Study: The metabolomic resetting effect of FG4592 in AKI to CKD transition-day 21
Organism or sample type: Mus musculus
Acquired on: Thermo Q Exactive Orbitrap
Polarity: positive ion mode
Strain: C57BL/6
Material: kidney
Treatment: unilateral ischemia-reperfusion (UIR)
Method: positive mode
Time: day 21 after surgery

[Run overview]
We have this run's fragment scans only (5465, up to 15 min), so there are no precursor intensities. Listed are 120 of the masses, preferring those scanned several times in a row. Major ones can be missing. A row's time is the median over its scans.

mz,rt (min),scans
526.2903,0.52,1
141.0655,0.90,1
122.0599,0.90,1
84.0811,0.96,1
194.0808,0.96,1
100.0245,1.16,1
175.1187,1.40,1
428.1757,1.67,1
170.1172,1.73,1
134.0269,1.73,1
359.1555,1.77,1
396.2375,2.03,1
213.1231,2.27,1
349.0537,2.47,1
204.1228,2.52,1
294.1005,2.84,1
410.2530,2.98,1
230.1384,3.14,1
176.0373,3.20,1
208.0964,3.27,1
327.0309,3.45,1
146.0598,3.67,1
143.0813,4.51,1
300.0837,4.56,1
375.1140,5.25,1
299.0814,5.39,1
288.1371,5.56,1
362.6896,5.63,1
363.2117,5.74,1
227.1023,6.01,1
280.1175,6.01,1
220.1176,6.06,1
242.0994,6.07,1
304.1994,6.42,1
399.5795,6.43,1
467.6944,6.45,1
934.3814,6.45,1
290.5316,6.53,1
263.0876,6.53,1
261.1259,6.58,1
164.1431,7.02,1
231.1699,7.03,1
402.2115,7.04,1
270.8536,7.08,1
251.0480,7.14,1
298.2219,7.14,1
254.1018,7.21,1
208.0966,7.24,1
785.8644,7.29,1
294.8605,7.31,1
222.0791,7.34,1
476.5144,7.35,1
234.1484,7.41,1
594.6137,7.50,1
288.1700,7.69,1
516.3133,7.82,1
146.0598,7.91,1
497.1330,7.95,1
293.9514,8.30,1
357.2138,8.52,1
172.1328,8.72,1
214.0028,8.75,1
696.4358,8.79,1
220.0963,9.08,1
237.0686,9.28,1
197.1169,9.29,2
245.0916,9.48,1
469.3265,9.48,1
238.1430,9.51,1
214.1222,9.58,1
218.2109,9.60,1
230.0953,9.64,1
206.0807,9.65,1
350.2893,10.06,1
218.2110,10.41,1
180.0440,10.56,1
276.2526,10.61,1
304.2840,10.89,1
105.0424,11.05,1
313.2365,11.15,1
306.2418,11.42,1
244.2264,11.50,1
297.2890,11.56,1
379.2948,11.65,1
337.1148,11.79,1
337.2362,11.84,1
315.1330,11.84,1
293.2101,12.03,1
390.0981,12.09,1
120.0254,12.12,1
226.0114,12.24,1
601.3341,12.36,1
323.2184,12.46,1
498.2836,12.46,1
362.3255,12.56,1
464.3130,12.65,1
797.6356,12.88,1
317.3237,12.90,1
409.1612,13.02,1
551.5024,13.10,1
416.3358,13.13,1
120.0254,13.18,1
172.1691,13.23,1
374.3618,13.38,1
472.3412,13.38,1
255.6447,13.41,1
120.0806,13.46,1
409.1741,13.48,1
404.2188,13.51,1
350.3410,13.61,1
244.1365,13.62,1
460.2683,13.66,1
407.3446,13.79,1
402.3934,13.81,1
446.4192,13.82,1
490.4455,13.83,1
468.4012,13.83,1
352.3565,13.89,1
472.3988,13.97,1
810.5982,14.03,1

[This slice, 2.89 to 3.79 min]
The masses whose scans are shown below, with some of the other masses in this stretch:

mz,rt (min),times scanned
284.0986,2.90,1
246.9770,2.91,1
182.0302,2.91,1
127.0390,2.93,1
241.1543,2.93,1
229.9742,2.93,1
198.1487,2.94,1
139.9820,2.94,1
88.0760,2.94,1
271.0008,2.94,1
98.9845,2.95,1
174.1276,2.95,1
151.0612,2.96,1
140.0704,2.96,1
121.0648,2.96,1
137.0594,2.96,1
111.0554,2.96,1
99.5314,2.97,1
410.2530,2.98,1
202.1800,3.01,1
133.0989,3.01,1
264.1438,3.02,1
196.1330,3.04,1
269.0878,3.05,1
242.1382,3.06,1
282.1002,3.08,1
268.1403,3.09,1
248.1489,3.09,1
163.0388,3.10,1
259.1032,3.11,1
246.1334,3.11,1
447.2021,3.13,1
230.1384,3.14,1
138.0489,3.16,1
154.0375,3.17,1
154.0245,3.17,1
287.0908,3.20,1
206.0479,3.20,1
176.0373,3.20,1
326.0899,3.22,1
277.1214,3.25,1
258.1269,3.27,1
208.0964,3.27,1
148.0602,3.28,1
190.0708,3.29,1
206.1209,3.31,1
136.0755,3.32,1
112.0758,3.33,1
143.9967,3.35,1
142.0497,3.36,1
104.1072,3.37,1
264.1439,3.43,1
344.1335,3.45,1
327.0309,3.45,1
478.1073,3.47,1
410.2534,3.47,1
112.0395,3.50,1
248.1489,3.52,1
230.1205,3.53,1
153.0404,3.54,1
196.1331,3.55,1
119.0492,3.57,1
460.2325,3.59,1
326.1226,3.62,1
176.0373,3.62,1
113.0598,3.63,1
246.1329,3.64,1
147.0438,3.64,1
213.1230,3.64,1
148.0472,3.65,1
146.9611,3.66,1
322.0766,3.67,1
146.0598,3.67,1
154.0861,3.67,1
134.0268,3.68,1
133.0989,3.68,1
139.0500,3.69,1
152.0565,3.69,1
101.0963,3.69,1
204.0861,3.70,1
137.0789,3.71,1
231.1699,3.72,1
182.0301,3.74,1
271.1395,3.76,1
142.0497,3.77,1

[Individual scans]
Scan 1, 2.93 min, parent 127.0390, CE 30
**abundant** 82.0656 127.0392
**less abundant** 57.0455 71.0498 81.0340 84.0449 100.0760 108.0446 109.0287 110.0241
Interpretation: Composition C6H7O3+; not identified further.

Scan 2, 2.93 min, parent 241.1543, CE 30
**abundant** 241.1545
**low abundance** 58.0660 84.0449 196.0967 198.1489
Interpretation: Composition C12H21N2O3+; not identified further. Estimated probability 1.00.
Peak assignments:
- m/z 58.0660 C3H8N+ (loss of C9H13NO3)
- m/z 84.0449 C4H6NO+ (loss of C8H15NO2)
- m/z 196.0967 C10H14NO3+ (loss of C2H7N)
- m/z 198.1489 C11H20NO2+ (loss of HNCO)
- m/z 241.1545 C12H21N2O3+ precursor

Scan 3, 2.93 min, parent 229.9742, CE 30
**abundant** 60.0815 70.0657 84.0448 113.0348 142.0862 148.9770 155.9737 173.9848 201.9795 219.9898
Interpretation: Reads as iron adduct ion (FeC6H8NO5+). Estimated probability 0.73.

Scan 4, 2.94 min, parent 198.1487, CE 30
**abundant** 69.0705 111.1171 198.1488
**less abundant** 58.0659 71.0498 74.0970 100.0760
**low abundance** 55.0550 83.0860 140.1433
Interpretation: Ion formula probably C11H20NO2+. Estimated probability 0.63.
Peak assignments:
- m/z 55.0550 C4H7+ (loss of C7H13NO2)
- m/z 58.0659 C3H8N+ (loss of C8H12O2)
- m/z 69.0705 C5H9+ (loss of C6H11NO2)
- m/z 71.0498 C4H7O+ (loss of C7H13NO)
- m/z 74.0970 C4H12N+ (loss of C7H8O2)
- m/z 83.0860 C6H11+ (loss of C5H9NO2)
- m/z 100.0760 C5H10NO+ (loss of C6H10O)
- m/z 111.1171 C8H15+ (loss of C3H5NO2)
- m/z 140.1433 C9H18N+ (loss of C2H2O2)
- m/z 198.1488 C11H20NO2+ precursor

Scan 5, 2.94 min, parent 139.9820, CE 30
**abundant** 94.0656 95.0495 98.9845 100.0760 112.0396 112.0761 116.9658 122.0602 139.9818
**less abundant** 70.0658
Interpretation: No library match. Formula: undetermined. The spectrum may be mixed.

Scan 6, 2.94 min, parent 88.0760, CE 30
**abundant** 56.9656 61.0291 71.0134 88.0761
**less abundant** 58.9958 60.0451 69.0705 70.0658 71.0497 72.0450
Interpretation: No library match. Formula: undetermined. By mass alone: 72.0450 C3H6NO+, 71.0497 C4H7O+, 70.0658 C4H8N+. The spectrum may be mixed.

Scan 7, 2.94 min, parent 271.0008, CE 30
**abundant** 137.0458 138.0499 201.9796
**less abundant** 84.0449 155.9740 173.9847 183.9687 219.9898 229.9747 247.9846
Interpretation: Reads as metal adduct ion. Estimated probability 0.56.

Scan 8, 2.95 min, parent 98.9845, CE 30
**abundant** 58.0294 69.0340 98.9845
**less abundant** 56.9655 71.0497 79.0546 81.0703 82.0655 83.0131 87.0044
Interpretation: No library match. Formula: undetermined. The spectrum may be mixed.

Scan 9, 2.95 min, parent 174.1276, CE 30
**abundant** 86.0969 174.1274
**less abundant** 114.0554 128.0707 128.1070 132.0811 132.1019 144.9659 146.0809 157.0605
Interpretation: Ion formula probably C12H16N+. The spectrum may be mixed.

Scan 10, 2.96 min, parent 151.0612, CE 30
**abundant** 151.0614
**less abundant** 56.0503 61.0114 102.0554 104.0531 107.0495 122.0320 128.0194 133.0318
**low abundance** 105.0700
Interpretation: [M+H]+ of C5H11NO2S, probably Methionine, CSCCC(N)C(=O)O. Estimated probability 0.77. Likely class: Carboxylic acids and derivatives. What was isolated is the M+1 isotope of that ion. The spectrum may be mixed.

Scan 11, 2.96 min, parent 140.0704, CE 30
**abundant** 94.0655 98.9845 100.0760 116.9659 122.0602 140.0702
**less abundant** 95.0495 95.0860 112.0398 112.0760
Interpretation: Composition C7H10NO2+; not identified further. Estimated probability 0.99. The spectrum may be mixed.
Peak assignments:
- m/z 94.0655 C6H8N+ (loss of CH2O2)
- m/z 95.0495 C6H7O+ (loss of CH3NO)
- m/z 112.0398 C5H6NO2+ (loss of C2H4)
- m/z 112.0760 C6H10NO+ (loss of CO)
- m/z 122.0602 C7H8NO+ (loss of H2O)
- m/z 140.0702 C7H10NO2+ precursor

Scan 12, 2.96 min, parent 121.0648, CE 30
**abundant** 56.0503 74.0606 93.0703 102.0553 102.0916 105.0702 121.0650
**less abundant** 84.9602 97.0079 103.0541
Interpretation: Ion formula probably C8H9O+. This spectrum alone may not be enough to confirm it. The spectrum may be mixed.

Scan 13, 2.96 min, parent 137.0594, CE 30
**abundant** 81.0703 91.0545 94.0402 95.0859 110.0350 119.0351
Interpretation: Likely formula C8H8O2 ([M+H]+, ion C8H9O2+). The spectrum may be mixed.

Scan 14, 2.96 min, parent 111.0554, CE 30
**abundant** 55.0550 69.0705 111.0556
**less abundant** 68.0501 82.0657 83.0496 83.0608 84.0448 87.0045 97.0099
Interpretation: Ion formula probably C5H7N2O+. This spectrum alone may not be enough to confirm it. Much of the strong signal is not assigned to this ion. The spectrum may be mixed.

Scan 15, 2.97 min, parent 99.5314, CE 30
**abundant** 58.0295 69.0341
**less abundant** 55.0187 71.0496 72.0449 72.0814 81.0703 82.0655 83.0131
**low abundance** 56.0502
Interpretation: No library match. Formula: undetermined. The spectrum may be mixed.

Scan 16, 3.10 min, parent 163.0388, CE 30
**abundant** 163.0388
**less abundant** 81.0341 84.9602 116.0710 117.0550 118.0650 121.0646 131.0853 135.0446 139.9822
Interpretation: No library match. Formula: undetermined. Neutral losses: CO to 135.0446. By mass alone: 116.0710 C5H10NO2+, 81.0341 C5H5O+. The spectrum may be mixed.

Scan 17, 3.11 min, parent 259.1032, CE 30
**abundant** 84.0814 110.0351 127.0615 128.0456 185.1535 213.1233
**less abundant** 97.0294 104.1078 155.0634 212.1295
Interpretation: [M+H]+ of C9H14N4O5; best candidate, uncertain: Acadesine, NC(=O)c1ncn(C2OC(CO)C(O)C2O)c1N. Estimated probability 0.68.
Structure candidates for C9H14N4O5 [M+H]+, most likely first:
- Acadesine, NC(=O)c1ncn(C2OC(CO)C(O)C2O)c1N: 68%
- NC(=O)c1ncn(C2(O)COC(CO)C2O)c1N: 5%
- something else: 27%
Peak assignments:
- m/z 84.0814 C5H10N+ (loss of C4H5N3O5)
- m/z 97.0294 C5H5O2+ (loss of C4H10N4O3)
- m/z 110.0351 C4H4N3O+ (loss of C5H11NO4)
- m/z 127.0615 C4H7N4O+ (loss of C5H8O4)
- m/z 128.0456 C4H6N3O2+ (loss of C5H9NO3)

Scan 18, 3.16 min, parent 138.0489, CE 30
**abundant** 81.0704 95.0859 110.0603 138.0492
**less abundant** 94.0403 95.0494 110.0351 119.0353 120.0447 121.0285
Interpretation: Composition C5H5N4O+; not identified further. What was isolated is the M+1 isotope of that ion. The spectrum may be mixed.

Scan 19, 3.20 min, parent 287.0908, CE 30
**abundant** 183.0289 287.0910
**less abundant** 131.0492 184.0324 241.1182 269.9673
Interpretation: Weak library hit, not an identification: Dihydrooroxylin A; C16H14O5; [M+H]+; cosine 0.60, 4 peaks. Formula candidates: C16H15O5+, score 0.90. The first would be C16H14O5 as [M+H]+. Under C16H15O5+: assigned ions: 183.0289 C8H7O5+, 131.0492 C9H7O+.

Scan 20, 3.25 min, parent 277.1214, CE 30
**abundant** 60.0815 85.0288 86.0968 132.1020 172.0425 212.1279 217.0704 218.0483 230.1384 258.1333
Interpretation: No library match. Formula: undetermined. Neutral losses: C3H9N to 218.0483. By mass alone: 132.1020 C6H14NO2+, 86.0968 C5H12N+, 85.0288 C4H5O2+. The spectrum may be mixed.

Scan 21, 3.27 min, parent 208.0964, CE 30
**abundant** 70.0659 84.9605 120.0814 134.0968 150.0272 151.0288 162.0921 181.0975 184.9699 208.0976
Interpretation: Composition C11H14NO3+; not identified further. Estimated probability 0.91.
Peak assignments:
- m/z 70.0659 C4H8N+ (loss of C7H6O3)
- m/z 120.0814 C8H10N+ (loss of C3H4O3)
- m/z 134.0968 C9H12N+ (loss of C2H2O3)
- m/z 162.0921 C10H12NO+ (loss of CH2O2)
- m/z 208.0976 C11H14NO3+ precursor

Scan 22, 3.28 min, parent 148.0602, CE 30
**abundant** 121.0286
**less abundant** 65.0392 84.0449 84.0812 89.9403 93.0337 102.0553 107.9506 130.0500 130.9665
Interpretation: Composition C5H10NO4+; not identified further. May be an in-source fragment. Much of the strong signal is not assigned to this ion. The spectrum may be mixed.

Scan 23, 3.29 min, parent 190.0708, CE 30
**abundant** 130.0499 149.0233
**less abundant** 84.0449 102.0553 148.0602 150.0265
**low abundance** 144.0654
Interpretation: Composition C7H12NO5+; not identified further. Estimated probability 1.00. Likely class: Carboxylic acids and derivatives. The spectrum may be mixed.
Peak assignments:
- m/z 84.0449 C4H6NO+ (loss of C3H6O4)
- m/z 102.0553 C4H8NO2+ (loss of C3H4O3)
- m/z 130.0499 C5H8NO3+ (loss of C2H4O2)
- m/z 144.0654 C6H10NO3+ (loss of CH2O2)
- m/z 148.0602 C5H10NO4+ (loss of C2H2O)

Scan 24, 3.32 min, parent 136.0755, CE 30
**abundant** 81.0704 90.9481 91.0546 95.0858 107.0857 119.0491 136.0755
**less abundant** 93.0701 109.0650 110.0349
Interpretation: Composition C8H10NO+; not identified further. This scan alone may not settle the call. Estimated probability 0.97. The spectrum may be mixed.
Peak assignments:
- m/z 81.0704 C6H9+ (loss of C2HNO)
- m/z 91.0546 C7H7+ (loss of CH3NO)
- m/z 93.0701 C7H9+ (loss of HNCO)
- m/z 109.0650 C7H9O+ (loss of HCN)
- m/z 119.0491 C8H7O+ (loss of NH3)
- m/z 136.0755 C8H10NO+ precursor

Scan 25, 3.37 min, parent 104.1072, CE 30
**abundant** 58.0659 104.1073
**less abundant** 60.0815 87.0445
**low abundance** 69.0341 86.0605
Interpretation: Best structure, with high confidence: Choline, C[N+](C)(C)CCO (C5H14NO, [M]+). Estimated probability 0.91. Likely class: Organonitrogen compounds. This scan alone may not settle the call.
Structure candidates for C5H14NO [M]+, most likely first:
- Choline, C[N+](C)(C)CCO: 91%
- something else: 9%
Peak assignments:
- m/z 58.0659 C3H8N+ dimethyliminium
- m/z 60.0815 C3H10N+ protonated trimethylamine
- m/z 104.1073 C5H14NO+ precursor

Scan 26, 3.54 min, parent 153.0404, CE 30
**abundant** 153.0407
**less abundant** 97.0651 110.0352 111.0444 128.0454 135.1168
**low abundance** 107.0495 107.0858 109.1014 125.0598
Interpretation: Ion formula probably C5H5N4O2+. The spectrum may be mixed.

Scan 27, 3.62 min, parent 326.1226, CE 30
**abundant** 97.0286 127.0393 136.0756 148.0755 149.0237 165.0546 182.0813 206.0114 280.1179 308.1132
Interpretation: [M+H-H2O]+ of C15H21NO8; a weak lead is N-Fructosyl tyrosine, O=C(O)C(Cc1ccc(O)cc1)NCC1(O)OC(CO)C(O)C1O or something close to it. Estimated probability 0.69. Likely class: Carboxylic acids and derivatives.
Structure candidates for C15H21NO8 [M+H-H2O]+, most likely first:
- N-Fructosyl tyrosine, O=C(O)C(Cc1ccc(O)cc1)NCC1(O)OC(CO)C(O)C1O: 24%
- N-(1-deoxy-fructopyranos-1-yl)-tyrosine betaine, O=C(O)C(Cc1ccc(O)cc1)NCC1(O)OCC(O)C(O)C1O: 12%
- O=C(O)C(Cc1ccc(O)cc1)NCC(=O)C(O)C(O)C(O)CO: 8%
- O=C(O)C(Cc1ccc(O)cc1)NC1(CO)OC(CO)C(O)C1O: 7%
- something else: 49%
Peak assignments:
- m/z 97.0286 C5H5O2+
- m/z 127.0393 C6H7O3+ (loss of C9H13NO4)
- m/z 136.0756 C8H10NO+ (loss of C7H10O6)
- m/z 148.0755 C9H10NO+ (loss of C6H10O6)
- m/z 149.0237 C8H5O3+ (loss of C7H15NO4)
- m/z 165.0546 C9H9O3+ (loss of C6H11NO4)
- m/z 182.0813 C9H12NO3+ (loss of C6H8O4)
- m/z 280.1179 C14H18NO5+ (loss of CH2O2)
- m/z 308.1132 C15H18NO6+ (loss of H2O)

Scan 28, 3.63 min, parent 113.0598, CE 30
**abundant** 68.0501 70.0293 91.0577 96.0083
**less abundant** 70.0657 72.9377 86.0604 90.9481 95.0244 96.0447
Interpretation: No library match. Formula: undetermined. By mass alone: 70.0293 C3H4NO+, 68.0501 C4H6N+. The spectrum may be mixed.

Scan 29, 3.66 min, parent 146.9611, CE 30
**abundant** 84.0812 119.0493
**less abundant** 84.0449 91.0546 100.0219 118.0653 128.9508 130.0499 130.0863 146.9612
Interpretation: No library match. Formula: undetermined. The spectrum may be mixed.

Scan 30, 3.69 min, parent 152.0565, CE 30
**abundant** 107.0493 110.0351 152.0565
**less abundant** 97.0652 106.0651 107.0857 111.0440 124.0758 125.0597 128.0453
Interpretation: Ion formula probably C5H6N5O+. The spectrum may be mixed.

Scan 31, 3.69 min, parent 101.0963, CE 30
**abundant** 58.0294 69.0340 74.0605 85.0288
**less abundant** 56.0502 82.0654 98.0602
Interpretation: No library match. Formula: undetermined. The spectrum may be mixed.

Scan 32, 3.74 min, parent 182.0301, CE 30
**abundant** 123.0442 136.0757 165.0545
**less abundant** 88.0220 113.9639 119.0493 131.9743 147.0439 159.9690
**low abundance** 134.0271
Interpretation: Ion formula probably C5H12NO2S2+. This scan alone may not settle the call. Much of the strong signal is not assigned to this ion. The spectrum may be mixed.

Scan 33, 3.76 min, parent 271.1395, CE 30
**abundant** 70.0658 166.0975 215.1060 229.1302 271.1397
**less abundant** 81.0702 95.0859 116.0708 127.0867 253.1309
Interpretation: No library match. Formula: undetermined. Neutral losses: H2O to 253.1309, C2H2O to 229.1302. By mass alone: 166.0975 C8H12N3O+, 127.0867 C6H11N2O+, 116.0708 C5H10NO2+, 70.0658 C4H8N+.

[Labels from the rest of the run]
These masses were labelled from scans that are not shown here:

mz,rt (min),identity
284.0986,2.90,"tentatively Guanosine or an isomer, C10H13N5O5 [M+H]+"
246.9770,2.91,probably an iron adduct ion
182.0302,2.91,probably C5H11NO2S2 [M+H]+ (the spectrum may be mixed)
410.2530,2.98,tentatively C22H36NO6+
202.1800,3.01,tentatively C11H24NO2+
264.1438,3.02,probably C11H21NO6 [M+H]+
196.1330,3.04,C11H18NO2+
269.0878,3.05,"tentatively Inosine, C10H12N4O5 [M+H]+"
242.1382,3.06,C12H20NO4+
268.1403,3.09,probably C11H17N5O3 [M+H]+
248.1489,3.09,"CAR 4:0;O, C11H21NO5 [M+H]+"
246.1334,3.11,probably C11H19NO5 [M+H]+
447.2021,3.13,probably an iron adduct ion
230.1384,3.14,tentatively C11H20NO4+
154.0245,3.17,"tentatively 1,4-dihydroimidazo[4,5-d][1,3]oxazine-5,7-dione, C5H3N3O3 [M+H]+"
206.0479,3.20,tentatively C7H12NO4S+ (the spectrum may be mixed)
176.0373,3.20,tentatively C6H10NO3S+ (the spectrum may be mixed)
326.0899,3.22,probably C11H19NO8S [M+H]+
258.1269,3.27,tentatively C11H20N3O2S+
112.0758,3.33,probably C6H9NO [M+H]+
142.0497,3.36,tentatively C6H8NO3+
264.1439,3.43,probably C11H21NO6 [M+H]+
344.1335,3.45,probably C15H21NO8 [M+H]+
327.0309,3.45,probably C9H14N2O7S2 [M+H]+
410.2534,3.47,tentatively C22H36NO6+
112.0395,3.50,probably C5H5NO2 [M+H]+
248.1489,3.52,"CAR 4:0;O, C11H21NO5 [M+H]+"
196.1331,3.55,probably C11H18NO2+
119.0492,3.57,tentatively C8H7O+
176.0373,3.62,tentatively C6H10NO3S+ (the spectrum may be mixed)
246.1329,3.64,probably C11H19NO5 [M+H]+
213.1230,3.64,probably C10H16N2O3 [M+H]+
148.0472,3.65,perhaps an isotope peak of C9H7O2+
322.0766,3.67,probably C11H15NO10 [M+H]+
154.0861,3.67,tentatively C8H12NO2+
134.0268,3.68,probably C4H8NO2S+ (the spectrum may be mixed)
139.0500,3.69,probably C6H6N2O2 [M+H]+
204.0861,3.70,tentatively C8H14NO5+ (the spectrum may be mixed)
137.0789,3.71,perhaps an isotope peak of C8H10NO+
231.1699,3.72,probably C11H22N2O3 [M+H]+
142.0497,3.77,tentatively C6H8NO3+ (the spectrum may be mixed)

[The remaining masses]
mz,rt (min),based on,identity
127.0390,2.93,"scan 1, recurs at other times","probably C6H7O3+ (perhaps background, or a peak's tail)"
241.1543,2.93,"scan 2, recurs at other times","C12H21N2O3+ (perhaps background, or a peak's tail)"
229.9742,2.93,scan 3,probably an iron adduct ion
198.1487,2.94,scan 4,tentatively C11H20NO2+
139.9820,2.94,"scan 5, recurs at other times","unknown (perhaps background, or a peak's tail)"
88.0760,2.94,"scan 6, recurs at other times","unknown (perhaps background, or a peak's tail)"
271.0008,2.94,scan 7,probably a metal adduct ion
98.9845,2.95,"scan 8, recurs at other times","unknown (perhaps background, or a peak's tail)"
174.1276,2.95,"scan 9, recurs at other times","tentatively C12H16N+ (the spectrum may be mixed) (perhaps background, or a peak's tail)"
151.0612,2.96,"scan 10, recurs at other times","perhaps an isotope peak of C5H12NO2S+ (perhaps background, or a peak's tail)"
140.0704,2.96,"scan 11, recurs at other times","C7H10NO2+ (the spectrum may be mixed) (perhaps background, or a peak's tail)"
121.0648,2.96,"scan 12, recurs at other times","tentatively C8H9O+ (the spectrum may be mixed) (perhaps background, or a peak's tail)"
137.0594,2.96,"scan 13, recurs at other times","probably C8H8O2 [M+H]+ (the spectrum may be mixed) (perhaps background, or a peak's tail)"
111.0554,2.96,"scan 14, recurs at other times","tentatively C5H7N2O+ (the spectrum may be mixed) (perhaps background, or a peak's tail)"
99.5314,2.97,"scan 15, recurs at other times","unknown (perhaps background, or a peak's tail)"
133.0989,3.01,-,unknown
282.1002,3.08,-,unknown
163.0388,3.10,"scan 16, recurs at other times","unknown (perhaps background, or a peak's tail)"
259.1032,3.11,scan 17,"tentatively Acadesine, C9H14N4O5 [M+H]+"
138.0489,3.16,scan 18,perhaps an isotope peak of C5H5N4O+
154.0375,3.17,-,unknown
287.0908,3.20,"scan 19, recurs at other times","unknown (perhaps background, or a peak's tail)"
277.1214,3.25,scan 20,unknown
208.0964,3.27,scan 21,C11H14NO3+
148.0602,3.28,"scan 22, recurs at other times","probably C5H10NO4+ (the spectrum may be mixed) (perhaps background, or a peak's tail)"
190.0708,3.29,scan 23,C7H12NO5+ (the spectrum may be mixed)
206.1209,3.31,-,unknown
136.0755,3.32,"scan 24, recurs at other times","probably C8H10NO+ (the spectrum may be mixed) (perhaps background, or a peak's tail)"
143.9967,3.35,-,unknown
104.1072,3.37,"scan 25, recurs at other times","likely Choline, C5H14NO [M]+ (perhaps background, or a peak's tail)"
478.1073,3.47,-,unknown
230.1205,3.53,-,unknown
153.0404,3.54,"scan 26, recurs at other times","tentatively C5H5N4O2+ (the spectrum may be mixed) (perhaps background, or a peak's tail)"
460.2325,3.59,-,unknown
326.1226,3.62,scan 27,"tentatively N-Fructosyl tyrosine or an isomer, C15H21NO8 [M+H-H2O]+"
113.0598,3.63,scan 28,unknown
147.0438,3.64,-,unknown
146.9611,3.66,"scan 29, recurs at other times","unknown (perhaps background, or a peak's tail)"
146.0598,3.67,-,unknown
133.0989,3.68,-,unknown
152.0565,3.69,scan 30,tentatively C5H6N5O+ (the spectrum may be mixed)
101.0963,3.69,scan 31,unknown
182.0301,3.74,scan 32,tentatively C5H12NO2S2+ (the spectrum may be mixed)
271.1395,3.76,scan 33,unknown